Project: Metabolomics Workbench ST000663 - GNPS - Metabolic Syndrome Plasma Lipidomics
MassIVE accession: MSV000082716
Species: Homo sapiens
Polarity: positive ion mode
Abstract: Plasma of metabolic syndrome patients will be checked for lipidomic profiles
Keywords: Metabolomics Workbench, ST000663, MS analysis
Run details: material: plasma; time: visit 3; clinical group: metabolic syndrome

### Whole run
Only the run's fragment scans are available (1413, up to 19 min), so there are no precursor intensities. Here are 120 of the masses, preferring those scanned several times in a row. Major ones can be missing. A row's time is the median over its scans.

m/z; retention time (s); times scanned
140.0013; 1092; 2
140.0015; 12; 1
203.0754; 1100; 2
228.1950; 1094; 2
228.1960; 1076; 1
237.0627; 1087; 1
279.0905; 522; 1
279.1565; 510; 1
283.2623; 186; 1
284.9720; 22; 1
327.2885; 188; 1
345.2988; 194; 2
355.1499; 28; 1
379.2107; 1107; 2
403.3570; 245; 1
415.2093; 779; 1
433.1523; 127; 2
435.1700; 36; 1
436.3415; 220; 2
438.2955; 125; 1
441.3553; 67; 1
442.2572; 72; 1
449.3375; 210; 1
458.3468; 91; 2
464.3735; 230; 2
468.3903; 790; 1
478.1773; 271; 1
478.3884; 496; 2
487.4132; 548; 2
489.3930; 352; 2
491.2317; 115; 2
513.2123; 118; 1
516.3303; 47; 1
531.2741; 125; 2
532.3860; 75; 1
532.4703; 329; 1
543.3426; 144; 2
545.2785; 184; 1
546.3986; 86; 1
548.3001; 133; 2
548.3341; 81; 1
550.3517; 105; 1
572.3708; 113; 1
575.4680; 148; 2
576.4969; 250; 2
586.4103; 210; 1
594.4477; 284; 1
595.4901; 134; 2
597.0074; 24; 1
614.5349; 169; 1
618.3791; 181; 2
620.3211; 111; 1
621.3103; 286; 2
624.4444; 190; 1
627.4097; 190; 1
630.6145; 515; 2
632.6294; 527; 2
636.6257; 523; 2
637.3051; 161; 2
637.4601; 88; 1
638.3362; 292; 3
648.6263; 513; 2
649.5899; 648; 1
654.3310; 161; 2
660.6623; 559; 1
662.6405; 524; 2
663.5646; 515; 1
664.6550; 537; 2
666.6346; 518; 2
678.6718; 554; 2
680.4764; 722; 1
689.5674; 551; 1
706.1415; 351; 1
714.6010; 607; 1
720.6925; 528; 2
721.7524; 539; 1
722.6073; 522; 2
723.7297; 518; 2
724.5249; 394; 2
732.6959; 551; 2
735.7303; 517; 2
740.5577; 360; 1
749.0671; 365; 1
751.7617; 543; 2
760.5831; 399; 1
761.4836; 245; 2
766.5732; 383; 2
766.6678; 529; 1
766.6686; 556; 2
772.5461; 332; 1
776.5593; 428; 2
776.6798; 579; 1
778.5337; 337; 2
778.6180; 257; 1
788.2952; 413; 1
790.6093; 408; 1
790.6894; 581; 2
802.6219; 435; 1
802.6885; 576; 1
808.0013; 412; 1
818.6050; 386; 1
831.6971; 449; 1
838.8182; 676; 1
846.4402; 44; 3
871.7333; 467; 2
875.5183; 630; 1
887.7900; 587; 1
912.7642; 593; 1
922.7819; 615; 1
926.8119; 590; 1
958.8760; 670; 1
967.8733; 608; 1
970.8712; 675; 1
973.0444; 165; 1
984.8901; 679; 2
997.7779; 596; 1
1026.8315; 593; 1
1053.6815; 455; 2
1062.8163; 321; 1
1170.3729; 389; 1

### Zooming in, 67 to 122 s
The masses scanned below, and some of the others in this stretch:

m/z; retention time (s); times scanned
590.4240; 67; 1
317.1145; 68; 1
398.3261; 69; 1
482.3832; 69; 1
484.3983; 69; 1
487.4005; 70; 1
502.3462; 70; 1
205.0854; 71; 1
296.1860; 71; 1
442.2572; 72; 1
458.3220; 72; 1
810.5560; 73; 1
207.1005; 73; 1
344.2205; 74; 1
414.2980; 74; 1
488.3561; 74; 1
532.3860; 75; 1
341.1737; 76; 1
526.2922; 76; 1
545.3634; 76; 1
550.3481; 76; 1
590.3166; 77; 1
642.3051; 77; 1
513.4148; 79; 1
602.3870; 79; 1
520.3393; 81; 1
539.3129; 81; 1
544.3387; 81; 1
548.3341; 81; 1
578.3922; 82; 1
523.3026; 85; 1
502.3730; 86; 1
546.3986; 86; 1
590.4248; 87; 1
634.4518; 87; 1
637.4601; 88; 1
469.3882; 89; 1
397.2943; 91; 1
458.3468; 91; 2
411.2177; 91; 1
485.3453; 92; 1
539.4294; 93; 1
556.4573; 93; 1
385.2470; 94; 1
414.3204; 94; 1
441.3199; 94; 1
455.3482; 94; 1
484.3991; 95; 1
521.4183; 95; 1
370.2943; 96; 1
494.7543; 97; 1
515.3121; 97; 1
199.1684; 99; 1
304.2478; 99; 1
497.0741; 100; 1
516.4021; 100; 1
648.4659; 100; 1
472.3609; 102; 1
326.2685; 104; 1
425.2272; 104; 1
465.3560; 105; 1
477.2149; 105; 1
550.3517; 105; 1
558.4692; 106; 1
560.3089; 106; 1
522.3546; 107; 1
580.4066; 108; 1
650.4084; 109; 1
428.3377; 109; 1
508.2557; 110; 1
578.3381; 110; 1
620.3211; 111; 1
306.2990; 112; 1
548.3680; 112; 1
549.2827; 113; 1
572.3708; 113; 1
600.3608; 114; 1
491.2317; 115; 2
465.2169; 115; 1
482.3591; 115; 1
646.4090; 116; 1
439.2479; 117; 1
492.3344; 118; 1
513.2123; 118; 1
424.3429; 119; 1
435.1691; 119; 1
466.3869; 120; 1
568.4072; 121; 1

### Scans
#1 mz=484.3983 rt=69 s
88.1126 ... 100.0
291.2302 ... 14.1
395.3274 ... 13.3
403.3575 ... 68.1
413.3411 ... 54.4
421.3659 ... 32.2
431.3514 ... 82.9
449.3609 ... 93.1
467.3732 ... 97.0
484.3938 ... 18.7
Ion formula probably C28H54NO5+. Confidence 0.69.
Peak formulas, by exact mass:
403.3575 C27H47O2+
413.3411 C28H45O2+
421.3659 C27H49O3+ loss of CH5NO2
431.3514 C28H47O3+ loss of 2 H2O + NH3
449.3609 C28H49O4+ loss of H2O + NH3
467.3732 C28H51O5+ loss of NH3

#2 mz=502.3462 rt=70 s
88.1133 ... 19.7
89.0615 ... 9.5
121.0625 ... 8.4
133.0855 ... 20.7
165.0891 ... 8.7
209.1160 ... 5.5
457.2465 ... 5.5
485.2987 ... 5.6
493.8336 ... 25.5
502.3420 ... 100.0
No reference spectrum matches. No confident formula. Fragments with one fitting formula: 88.1133 C5H14N+.

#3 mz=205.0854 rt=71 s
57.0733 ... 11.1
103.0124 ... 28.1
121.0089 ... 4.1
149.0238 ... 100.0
The ion is C12H13O3+. Confidence 0.97.
Peak formulas, by exact mass:
149.0238 C8H5O3+ loss of C4H8

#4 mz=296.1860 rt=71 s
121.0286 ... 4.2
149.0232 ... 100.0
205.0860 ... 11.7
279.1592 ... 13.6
[M+NH4]+ of C16H22O4: Dibutyl phthalate, CCCCOC(=O)c1ccccc1C(=O)OCCCC, or an isomer much like it. Confidence 0.90.
Peak formulas, by exact mass:
121.0286 C7H5O2+ loss of C9H21NO2
149.0232 C8H5O3+
279.1592 C16H23O4+ loss of NH3

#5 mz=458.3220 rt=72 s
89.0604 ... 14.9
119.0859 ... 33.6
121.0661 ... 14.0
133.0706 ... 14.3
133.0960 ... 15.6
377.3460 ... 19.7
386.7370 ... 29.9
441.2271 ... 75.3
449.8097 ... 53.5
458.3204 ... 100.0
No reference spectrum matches. No confident formula. Fragments with one fitting formula: 119.0859 C9H11+, 89.0604 C4H9O2+. Commonly read as 89.0604 (polyethylene glycol unit), though other structures fit.

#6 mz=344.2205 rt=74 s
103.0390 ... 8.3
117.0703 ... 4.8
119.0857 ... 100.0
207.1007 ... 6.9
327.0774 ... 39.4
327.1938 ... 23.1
Ion formula probably C21H30NO3+. Another ion of the same compound would help confirm this. Confidence 0.61.
Peak formulas, by exact mass:
103.0390 C4H7O3+
117.0703 C9H9+
119.0857 C9H11+
207.1007 C12H15O3+ loss of C9H15N
327.1938 C21H27O3+ loss of NH3

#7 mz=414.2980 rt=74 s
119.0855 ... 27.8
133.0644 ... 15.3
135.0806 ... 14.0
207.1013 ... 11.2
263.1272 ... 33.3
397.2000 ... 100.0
Ion formula probably C26H40NO3+. Some main peaks are unassigned, so the spectrum may be mixed.

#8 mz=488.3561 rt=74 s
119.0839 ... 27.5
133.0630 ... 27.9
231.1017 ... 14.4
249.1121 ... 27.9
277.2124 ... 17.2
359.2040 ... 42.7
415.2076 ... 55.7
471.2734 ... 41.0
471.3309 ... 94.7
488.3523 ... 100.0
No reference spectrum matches. No confident formula. Mass differences fit NH3 to 471.3309.

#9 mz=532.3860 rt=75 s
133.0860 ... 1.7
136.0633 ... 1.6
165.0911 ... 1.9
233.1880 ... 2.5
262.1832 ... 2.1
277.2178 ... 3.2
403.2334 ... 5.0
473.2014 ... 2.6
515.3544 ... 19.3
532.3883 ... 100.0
Likely CC(C)(C)CC(C)(C)c1ccc(OCCOCCOCCOCCOCCOCCOCCO)cc1 (C28H50O8, [M+NH4]+). Confidence 0.70. Class: Benzene and substituted derivatives.
Possible structures for C28H50O8 [M+NH4]+ (probability):
CC(C)(C)CC(C)(C)c1ccc(OCCOCCOCCOCCOCCOCCOCCO)cc1, p=70%
CCCCCC(C)(C)c1ccc(OCCOCCOCCOCCOCCOCCOCCO)cc1, p=3%
none of these, p=27%
Peak formulas, by exact mass:
165.0911 C10H13O2+
277.2178 C18H29O2+ (*CCOCCOc1ccc(C(C)(C)CC(C)(C)C)cc1)
403.2334 C20H35O8+ (*c1ccc(OCCOCCOCCOCCOCCOCCOCCO)cc1)
515.3544 C28H51O8+ loss of NH3
532.3883 precursor

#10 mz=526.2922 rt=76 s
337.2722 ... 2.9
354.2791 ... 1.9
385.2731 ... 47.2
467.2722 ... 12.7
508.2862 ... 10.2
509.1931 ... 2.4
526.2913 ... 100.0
Level 3: LPE 22:6 | C27H44NO7P | [M+H]+.
Peak formulas, by exact mass:
337.2722 C21H37O3+ loss of C6H8NO4P
385.2731 C25H37O3+ loss of C2H8NO4P
508.2862 C27H43NO6P+ loss of H2O
526.2913 precursor

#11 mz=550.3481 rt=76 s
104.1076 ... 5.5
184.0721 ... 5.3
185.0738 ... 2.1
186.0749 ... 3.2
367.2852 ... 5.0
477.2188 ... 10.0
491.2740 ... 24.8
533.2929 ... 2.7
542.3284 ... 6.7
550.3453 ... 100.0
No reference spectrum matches. No confident formula. Mass differences fit C3H9N to 491.2740. Fragments with one fitting formula: 104.1076 C5H14NO+. Commonly read as 104.1076 (choline), though other structures fit.

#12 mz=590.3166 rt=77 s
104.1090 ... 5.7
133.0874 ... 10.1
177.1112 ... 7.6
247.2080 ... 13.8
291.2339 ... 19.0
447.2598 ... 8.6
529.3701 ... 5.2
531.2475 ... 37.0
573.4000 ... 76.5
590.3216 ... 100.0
Ion formula probably C30H50NNaO7P+. This scan alone may not settle the call.

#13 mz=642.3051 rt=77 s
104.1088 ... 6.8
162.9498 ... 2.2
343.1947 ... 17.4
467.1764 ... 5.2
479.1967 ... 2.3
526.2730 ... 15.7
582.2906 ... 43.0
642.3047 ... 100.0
Ion formula probably C38H44NO8+. Another ion of the same compound would help confirm this.

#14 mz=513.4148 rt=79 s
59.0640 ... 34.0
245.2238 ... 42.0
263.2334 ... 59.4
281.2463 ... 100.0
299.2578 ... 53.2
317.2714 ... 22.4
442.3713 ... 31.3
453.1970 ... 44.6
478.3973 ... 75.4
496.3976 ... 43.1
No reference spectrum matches. No confident formula.

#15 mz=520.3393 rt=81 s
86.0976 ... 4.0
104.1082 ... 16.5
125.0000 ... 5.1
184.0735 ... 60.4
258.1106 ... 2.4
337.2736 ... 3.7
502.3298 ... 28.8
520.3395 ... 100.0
Fragments are those of a lysophosphatidylcholine. Mass fits LPC 18:2, C26H50NO7P, as [M+H]+. Double-bond position and branching are not determined.
Peak formulas, by exact mass:
86.0976 C5H12N+
104.1082 C5H14NO+
125.0000 C2H6O4P+
184.0735 C5H15NO4P+
258.1106 C8H21NO6P+
337.2736 C21H37O3+ loss of C5H14NO4P
502.3298 C26H49NO6P+ loss of H2O
520.3395 precursor

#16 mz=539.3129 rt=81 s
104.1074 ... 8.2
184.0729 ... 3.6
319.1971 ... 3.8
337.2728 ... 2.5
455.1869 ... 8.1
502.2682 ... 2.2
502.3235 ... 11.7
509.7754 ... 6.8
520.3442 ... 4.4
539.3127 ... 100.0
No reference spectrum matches. No confident formula. Fragments with one fitting formula: 104.1074 C5H14NO+. Commonly read as 104.1074 (choline), though other structures fit.

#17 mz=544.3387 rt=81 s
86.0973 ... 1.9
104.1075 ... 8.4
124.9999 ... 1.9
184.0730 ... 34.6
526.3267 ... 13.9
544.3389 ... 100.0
Level 3: LPC 20:4 | C28H50NO7P | [M+H]+.
Peak formulas, by exact mass:
86.0973 C5H12N+
104.1075 C5H14NO+
124.9999 C2H6O4P+
184.0730 C5H15NO4P+
526.3267 C28H49NO6P+ loss of H2O
544.3389 precursor

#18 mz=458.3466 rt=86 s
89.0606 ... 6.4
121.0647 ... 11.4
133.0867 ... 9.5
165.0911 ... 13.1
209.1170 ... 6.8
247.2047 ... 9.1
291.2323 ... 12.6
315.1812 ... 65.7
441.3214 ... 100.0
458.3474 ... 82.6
C25H48NO6+; most likely C25H44O6 as [M+NH4]+. No structure assigned. Confidence 0.99.
Possible structures for C25H44O6 [M+NH4]+ (probability):
CCCCCCC(C)(C)c1ccc(OCCOCCOCCOCCOCCO)cc1, p=50%
CCCCCCCCCc1ccc(OCCOCCOCCOCCOCCO)cc1, p=6%
CCC(C)CCC(CC)c1ccc(OCCOCCOCCOCCOCCO)cc1, p=4%
CCCCCC(C)(CC)c1ccc(OCCOCCOCCOCCOCCO)cc1, p=4%
none of these, p=36%
Peak formulas, by exact mass:
121.0647 C8H9O+
165.0911 C10H13O2+
209.1170 C12H17O3+
247.2047 C17H27O+
315.1812 C16H27O6+ loss of C9H21N
441.3214 C25H45O6+ loss of NH3
458.3474 precursor

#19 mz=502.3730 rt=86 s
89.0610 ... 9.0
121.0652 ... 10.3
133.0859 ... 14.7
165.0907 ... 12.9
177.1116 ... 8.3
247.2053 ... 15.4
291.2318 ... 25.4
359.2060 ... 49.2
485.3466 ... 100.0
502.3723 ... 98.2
C27H52NO7+; most likely C27H48O7 as [M+NH4]+. No structure assigned. Confidence 0.90.
Possible structures for C27H48O7 [M+NH4]+ (probability):
CCCCCCC(C)(C)c1ccc(OCCOCCOCCOCCOCCOCCO)cc1, p=13%
CCCCCCCCCc1ccc(OCCOCCOCCOCCOCCOCCO)cc1, p=12%
none of these, p=75%
Peak formulas, by exact mass:
121.0652 C8H9O+
165.0907 C10H13O2+
247.2053 C17H27O+
359.2060 C18H31O7+ loss of C9H21N
485.3466 C27H49O7+ loss of NH3
502.3723 precursor

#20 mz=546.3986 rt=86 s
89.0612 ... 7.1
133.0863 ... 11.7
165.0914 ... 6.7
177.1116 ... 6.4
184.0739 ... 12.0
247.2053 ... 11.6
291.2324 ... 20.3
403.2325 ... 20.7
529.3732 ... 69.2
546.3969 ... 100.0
C29H56NO8+; most likely C29H52O8 as [M+NH4]+. No structure assigned. Confidence 0.99. Class: Benzene and substituted derivatives.
Possible structures for C29H52O8 [M+NH4]+ (probability):
CCCCCCC(C)(C)c1ccc(OCCOCCOCCOCCOCCOCCOCCO)cc1, p=31%
CCCCCCCCCc1ccc(OCCOCCOCCOCCOCCOCCOCCO)cc1, p=15%
CCC(C)CCC(CC)c1ccc(OCCOCCOCCOCCOCCOCCOCCO)cc1, p=5%
CC(C)CCCCCCc1ccc(OCCOCCOCCOCCOCCOCCOCCO)cc1, p=4%
none of these, p=45%
Peak formulas, by exact mass:
165.0914 C10H13O2+
247.2053 C17H27O+
291.2324 C19H31O2+
403.2325 C20H35O8+ loss of C9H21N
529.3732 C29H53O8+ loss of NH3
546.3969 precursor

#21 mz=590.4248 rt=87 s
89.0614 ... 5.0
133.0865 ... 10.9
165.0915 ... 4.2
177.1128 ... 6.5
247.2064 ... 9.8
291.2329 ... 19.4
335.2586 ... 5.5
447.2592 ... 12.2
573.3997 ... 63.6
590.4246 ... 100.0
C31H60NO9+; most likely C31H56O9 as [M+NH4]+. No structure assigned. Confidence 0.95. Class: Phenol ethers.
Possible structures for C31H56O9 [M+NH4]+ (probability):
CCCCCCCCCc1ccc(OCCOCCOCCOCCOCCOCCOCCOCCO)cc1, p=43%
CCCCCCC(C)(C)c1ccc(OCCOCCOCCOCCOCCOCCOCCOCCO)cc1, p=11%
CCCCC(CCCC)c1ccc(OCCOCCOCCOCCOCCOCCOCCOCCO)cc1, p=4%
CCC(C)CCC(CC)c1ccc(OCCOCCOCCOCCOCCOCCOCCOCCO)cc1, p=4%
none of these, p=38%
Peak formulas, by exact mass:
165.0915 C10H13O2+
247.2064 C17H27O+
291.2329 C19H31O2+
447.2592 C22H39O9+ loss of C9H21N
573.3997 C31H57O9+ loss of NH3
590.4246 precursor

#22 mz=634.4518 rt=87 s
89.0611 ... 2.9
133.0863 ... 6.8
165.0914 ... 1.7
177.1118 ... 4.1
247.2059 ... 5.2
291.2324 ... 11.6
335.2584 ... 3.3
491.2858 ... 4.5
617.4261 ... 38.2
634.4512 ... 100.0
[M+NH4]+ of C33H60O10; best candidate, uncertain: Nonoxynol-9, CCCCCCCCCc1ccc(OCCOCCOCCOCCOCCOCCOCCOCCOCCO)cc1. Confidence 0.64.
Possible structures for C33H60O10 [M+NH4]+ (probability):
Nonoxynol-9, CCCCCCCCCc1ccc(OCCOCCOCCOCCOCCOCCOCCOCCOCCO)cc1, p=64%
CCC(C)CCC(CC)c1ccc(OCCOCCOCCOCCOCCOCCOCCOCCOCCO)cc1, p=7%
CCC(C)CC(C)(CC)c1ccc(OCCOCCOCCOCCOCCOCCOCCOCCOCCO)cc1, p=6%
CCCCCCC(C)(C)c1ccc(OCCOCCOCCOCCOCCOCCOCCOCCOCCO)cc1, p=4%
none of these, p=19%
Peak formulas, by exact mass:
133.0863 C6H13O3+
165.0914 C10H13O2+
177.1118 C8H17O4+
247.2059 C17H27O+
291.2324 C19H31O2+
335.2584 C21H35O3+
491.2858 C24H43O10+ loss of C9H21N
617.4261 C33H61O10+ loss of NH3
634.4512 precursor

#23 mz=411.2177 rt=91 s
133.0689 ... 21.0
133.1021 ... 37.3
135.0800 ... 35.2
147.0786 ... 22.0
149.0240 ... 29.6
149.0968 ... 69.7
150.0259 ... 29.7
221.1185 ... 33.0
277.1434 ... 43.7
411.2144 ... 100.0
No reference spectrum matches. No confident formula. Fragments with one fitting formula: 149.0968 C10H13O+, 133.1021 C10H13+.

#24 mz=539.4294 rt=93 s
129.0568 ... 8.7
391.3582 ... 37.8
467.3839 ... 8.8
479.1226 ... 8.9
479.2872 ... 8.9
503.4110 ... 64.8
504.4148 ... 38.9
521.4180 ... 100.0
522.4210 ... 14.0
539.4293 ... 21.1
Ion formula probably C32H59O6+. This scan alone may not settle the call. Confidence 0.75.
Peak formulas, by exact mass:
391.3582 C26H47O2+ loss of C6H12O4
503.4110 C32H55O4+ loss of 2 H2O
504.4148 C32H56O4+•
521.4180 C32H57O5+ loss of H2O
539.4293 precursor

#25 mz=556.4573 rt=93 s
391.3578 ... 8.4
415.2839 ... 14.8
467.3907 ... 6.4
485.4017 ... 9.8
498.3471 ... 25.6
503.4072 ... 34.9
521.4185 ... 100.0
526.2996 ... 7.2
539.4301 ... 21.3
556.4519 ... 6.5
Ion formula probably C32H62NO6+. Confidence 0.59.
Possible structures for C32H58O6 [M+NH4]+ (probability):
13,20-dioxodotriacontanedioic acid, O=C(O)CCCCCCCCCCCC(=O)CCCCCCC(=O)CCCCCCCCCCCC(=O)O, p=34%
none of these, p=66%
Peak formulas, by exact mass:
391.3578 C26H47O2+ loss of C6H15NO4
467.3907 C32H51O2+
485.4017 C32H53O3+
503.4072 C32H55O4+ loss of 2 H2O + NH3
521.4185 C32H57O5+ loss of H2O + NH3
539.4301 C32H59O6+ loss of NH3
556.4519 precursor

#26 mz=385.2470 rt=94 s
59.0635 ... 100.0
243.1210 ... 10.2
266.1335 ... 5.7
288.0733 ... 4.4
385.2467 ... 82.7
Ion formula probably C23H33N2O3+. Some main peaks are unassigned, so the spectrum may be mixed.

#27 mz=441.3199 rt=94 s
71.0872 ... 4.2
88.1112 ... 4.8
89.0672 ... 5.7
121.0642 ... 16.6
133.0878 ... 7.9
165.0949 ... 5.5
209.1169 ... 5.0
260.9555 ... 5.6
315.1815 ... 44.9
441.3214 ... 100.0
Appears at about the same time as scan 18, and together they fit one molecule, C25H44O6, as [M+NH4]+ there and [M+H]+ here. That would make the ion C25H45O6+.
Possible structures for C25H44O6 [M+H]+ (probability):
CCCCCCC(C)(C)c1ccc(OCCOCCOCCOCCOCCO)cc1, p=21%
CCCCCCCCCc1ccc(OCCOCCOCCOCCOCCO)cc1, p=20%
none of these, p=59%
Peak formulas, by exact mass:
121.0642 C8H9O+
209.1169 C12H17O3+
315.1815 C16H27O6+ loss of C9H18
441.3214 precursor

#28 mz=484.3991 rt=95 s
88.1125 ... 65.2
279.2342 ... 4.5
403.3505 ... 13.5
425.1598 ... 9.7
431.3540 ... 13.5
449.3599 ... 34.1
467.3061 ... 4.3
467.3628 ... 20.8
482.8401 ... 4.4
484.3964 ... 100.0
Ion formula probably C28H54NO5+. This scan alone may not settle the call. Confidence 0.76.
Peak formulas, by exact mass:
88.1125 C5H14N+
431.3540 C28H47O3+ loss of 2 H2O + NH3
449.3599 C28H49O4+ loss of H2O + NH3
484.3964 precursor

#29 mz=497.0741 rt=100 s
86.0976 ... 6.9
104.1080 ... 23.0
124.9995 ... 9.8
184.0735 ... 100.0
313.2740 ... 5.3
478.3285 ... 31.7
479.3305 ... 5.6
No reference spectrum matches. No confident formula. Fragments with one fitting formula: 104.1080 C5H14NO+, 86.0976 C5H12N+. Commonly read as 104.1080 (choline), though other structures fit.

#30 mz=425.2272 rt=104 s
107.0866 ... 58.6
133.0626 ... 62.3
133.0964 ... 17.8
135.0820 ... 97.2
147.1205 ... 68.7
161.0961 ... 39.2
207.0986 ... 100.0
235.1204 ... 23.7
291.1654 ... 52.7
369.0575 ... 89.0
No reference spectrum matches. No confident formula. Fragments with one fitting formula: 133.0964 C5H13N2O2+, 107.0866 C8H11+.

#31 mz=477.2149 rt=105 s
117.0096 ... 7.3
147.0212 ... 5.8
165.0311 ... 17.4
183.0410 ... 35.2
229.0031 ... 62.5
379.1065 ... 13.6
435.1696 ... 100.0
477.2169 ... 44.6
Ion formula probably C22H39O7P2+. Confidence 0.74.
Peak formulas, by exact mass:
147.0212 C5H8O3P+
165.0311 C5H10O4P+
229.0031 C5H11O6P2+
379.1065 C15H25O7P2+ loss of C7H14
435.1696 C19H33O7P2+ loss of C3H6
477.2169 precursor

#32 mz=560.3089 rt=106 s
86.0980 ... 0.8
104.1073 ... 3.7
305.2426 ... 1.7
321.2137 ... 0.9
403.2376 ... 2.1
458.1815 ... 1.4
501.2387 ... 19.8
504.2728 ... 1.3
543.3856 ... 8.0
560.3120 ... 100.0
A weak lead: LPC 18:1, C26H52NO7P, [M+K]+. Another ion of the same compound would help confirm this. Confidence 0.50.
Peak formulas, by exact mass:
104.1073 C5H14NO+
501.2387 C23H43KO7P+ loss of C3H9N
560.3120 precursor

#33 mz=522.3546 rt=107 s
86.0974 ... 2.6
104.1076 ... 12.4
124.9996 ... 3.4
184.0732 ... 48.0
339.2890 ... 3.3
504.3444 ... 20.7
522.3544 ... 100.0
Comes out with scan 32, and the two masses fit one molecule, C26H52NO7P, as [M+K]+ there and [M+H]+ here. Fragments are those of a lysophosphatidylcholine. Mass fits LPC 18:1, C26H52NO7P, as [M+H]+. The chain is known only by its carbons and double bonds.
Peak formulas, by exact mass:
86.0974 C5H12N+
104.1076 C5H14NO+
124.9996 C2H6O4P+
184.0732 C5H15NO4P+
339.2890 C21H39O3+ loss of C5H14NO4P
504.3444 C26H51NO6P+ loss of H2O
522.3544 precursor

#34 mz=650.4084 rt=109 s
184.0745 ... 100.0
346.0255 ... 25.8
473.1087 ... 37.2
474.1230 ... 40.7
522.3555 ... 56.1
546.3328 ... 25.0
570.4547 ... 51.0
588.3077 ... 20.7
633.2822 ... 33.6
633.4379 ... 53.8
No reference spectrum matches. No confident formula. Mass differences fit SO3 to 570.4547.

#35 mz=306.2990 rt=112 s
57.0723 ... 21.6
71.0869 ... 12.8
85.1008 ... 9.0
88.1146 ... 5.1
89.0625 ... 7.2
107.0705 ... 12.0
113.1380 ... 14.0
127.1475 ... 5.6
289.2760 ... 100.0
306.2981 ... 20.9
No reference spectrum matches. No confident formula. Fragments with one fitting formula: 107.0705 C4H11O3+, 85.1008 C6H13+.

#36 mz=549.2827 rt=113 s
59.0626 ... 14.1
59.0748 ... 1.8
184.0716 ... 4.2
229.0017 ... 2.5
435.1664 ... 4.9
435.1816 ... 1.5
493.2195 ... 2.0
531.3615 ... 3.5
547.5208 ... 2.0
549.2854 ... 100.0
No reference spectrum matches. No confident formula. Mass differences fit C4H8 to 493.2195.

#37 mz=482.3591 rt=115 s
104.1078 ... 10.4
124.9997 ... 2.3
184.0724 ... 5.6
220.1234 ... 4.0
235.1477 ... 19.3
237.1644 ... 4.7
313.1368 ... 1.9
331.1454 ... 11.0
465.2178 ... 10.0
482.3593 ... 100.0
The ion is C24H53NO6P+.

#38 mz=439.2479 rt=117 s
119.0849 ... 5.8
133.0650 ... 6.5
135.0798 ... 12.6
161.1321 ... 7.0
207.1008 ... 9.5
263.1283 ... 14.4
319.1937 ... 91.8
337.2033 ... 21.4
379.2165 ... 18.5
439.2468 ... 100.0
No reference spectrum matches. No confident formula. Fragments with one fitting formula: 161.1321 C12H17+.

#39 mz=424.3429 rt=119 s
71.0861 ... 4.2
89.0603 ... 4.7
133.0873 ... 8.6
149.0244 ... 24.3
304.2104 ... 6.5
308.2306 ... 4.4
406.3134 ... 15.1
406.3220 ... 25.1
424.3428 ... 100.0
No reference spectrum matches. No confident formula. Fragments with one fitting formula: 89.0603 C4H9O2+, 71.0861 C5H11+. Commonly read as 89.0603 (polyethylene glycol unit), though other structures fit.

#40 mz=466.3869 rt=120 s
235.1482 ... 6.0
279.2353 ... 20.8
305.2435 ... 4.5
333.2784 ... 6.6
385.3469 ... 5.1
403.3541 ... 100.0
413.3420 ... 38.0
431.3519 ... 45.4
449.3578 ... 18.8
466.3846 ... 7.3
Ion formula probably C28H52NO4+. This scan alone may not settle the call.

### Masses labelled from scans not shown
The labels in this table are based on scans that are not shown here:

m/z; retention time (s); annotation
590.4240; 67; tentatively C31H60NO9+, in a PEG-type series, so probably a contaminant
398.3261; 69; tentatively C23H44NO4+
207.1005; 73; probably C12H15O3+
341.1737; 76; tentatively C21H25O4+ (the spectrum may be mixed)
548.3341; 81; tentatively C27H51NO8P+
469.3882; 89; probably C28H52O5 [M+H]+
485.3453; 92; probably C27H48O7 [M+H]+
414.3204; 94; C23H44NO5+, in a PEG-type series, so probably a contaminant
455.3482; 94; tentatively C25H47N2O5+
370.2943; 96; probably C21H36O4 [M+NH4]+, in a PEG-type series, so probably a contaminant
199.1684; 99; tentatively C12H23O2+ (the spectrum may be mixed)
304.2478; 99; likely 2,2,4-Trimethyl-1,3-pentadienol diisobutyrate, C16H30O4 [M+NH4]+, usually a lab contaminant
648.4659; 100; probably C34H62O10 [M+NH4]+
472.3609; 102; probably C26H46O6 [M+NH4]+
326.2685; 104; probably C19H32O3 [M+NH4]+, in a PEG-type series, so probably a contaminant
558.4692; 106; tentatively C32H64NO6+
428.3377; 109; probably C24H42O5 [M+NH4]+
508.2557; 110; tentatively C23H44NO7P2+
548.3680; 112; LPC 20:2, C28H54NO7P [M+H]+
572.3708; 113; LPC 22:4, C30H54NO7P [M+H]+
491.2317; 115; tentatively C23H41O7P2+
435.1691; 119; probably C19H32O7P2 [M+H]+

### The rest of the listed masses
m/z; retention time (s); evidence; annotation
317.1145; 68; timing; probably [M+K]+ of the molecule that gives 296.1860 (Dibutyl phthalate or an isomer), usually a lab contaminant
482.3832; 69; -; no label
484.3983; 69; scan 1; tentatively C28H54NO5+
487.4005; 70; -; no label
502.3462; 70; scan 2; no label
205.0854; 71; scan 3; C12H13O3+
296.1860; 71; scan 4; Dibutyl phthalate or an isomer, C16H22O4 [M+NH4]+, usually a lab contaminant
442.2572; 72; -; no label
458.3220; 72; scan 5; no label
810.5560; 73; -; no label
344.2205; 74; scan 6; tentatively C21H30NO3+
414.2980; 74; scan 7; tentatively C26H40NO3+ (the spectrum may be mixed)
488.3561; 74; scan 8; no label
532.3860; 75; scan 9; likely CC(C)(C)CC(C)(C)c1ccc(OCCOCCOCCOCCOCCOCCOCCO)cc1, C28H50O8 [M+NH4]+, usually a lab contaminant
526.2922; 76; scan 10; LPE 22:6, C27H44NO7P [M+H]+
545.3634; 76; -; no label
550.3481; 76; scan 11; no label
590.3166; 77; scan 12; tentatively C30H50NNaO7P+
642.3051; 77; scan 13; tentatively C38H44NO8+
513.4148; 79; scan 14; no label
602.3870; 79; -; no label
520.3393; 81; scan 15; LPC 18:2, C26H50NO7P [M+H]+
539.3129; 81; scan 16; no label
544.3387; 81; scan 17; LPC 20:4, C28H50NO7P [M+H]+
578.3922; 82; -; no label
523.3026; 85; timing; probably [M+K]+ of the molecule that gives 502.3730 (C27H48O7), in a PEG-type series, so probably a contaminant
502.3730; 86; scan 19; probably C27H48O7 [M+NH4]+, in a PEG-type series, so probably a contaminant
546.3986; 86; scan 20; probably C29H52O8 [M+NH4]+, in a PEG-type series, so probably a contaminant
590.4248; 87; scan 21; probably C31H56O9 [M+NH4]+, in a PEG-type series, so probably a contaminant
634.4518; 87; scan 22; tentatively Nonoxynol-9, C33H60O10 [M+NH4]+, usually a lab contaminant
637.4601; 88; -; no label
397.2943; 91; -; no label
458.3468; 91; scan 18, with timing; probably [M+NH4]+ of the molecule that gives 441.3199 (C25H44O6)
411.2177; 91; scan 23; no label
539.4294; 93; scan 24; tentatively C32H59O6+
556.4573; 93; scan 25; tentatively C32H62NO6+
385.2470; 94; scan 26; tentatively C23H33N2O3+ (the spectrum may be mixed)
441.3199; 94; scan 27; probably C25H44O6 [M+H]+
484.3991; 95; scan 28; tentatively C28H54NO5+
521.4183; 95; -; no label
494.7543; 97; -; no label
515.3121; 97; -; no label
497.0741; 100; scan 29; no label
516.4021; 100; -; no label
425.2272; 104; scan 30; no label
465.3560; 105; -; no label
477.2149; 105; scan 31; tentatively C22H39O7P2+
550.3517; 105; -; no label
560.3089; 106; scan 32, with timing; probably [M+K]+ of the molecule that gives 522.3546 (LPC 18:1)
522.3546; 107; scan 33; LPC 18:1, C26H52NO7P [M+H]+
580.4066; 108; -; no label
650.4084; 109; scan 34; no label
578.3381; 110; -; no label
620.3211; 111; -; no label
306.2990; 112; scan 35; no label
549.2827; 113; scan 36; no label
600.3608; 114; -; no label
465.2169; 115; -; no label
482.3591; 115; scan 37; probably C24H53NO6P+
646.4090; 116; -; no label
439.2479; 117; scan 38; no label
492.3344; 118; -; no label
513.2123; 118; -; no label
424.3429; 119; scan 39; no label
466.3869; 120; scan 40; tentatively C28H52NO4+
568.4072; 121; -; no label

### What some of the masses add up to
- At 71 s, 2 masses probably come from one molecule, Dibutyl phthalate or an isomer (C16H22O4), usually a lab contaminant: 296.1860 [M+NH4]+ and 317.1145 [M+K]+.
- At 86 s, 2 masses probably come from one molecule, C27H48O7, in a PEG-type series, so probably a contaminant: 502.3730 [M+NH4]+ and 523.3026 [M+K]+.
- At 94 s, 2 masses probably come from one molecule, C25H44O6: 441.3199 [M+H]+ and 458.3468 [M+NH4]+.
- At 107 s, 2 masses probably come from one molecule, LPC 18:1 (C26H52NO7P): 522.3546 [M+H]+ and 560.3089 [M+K]+.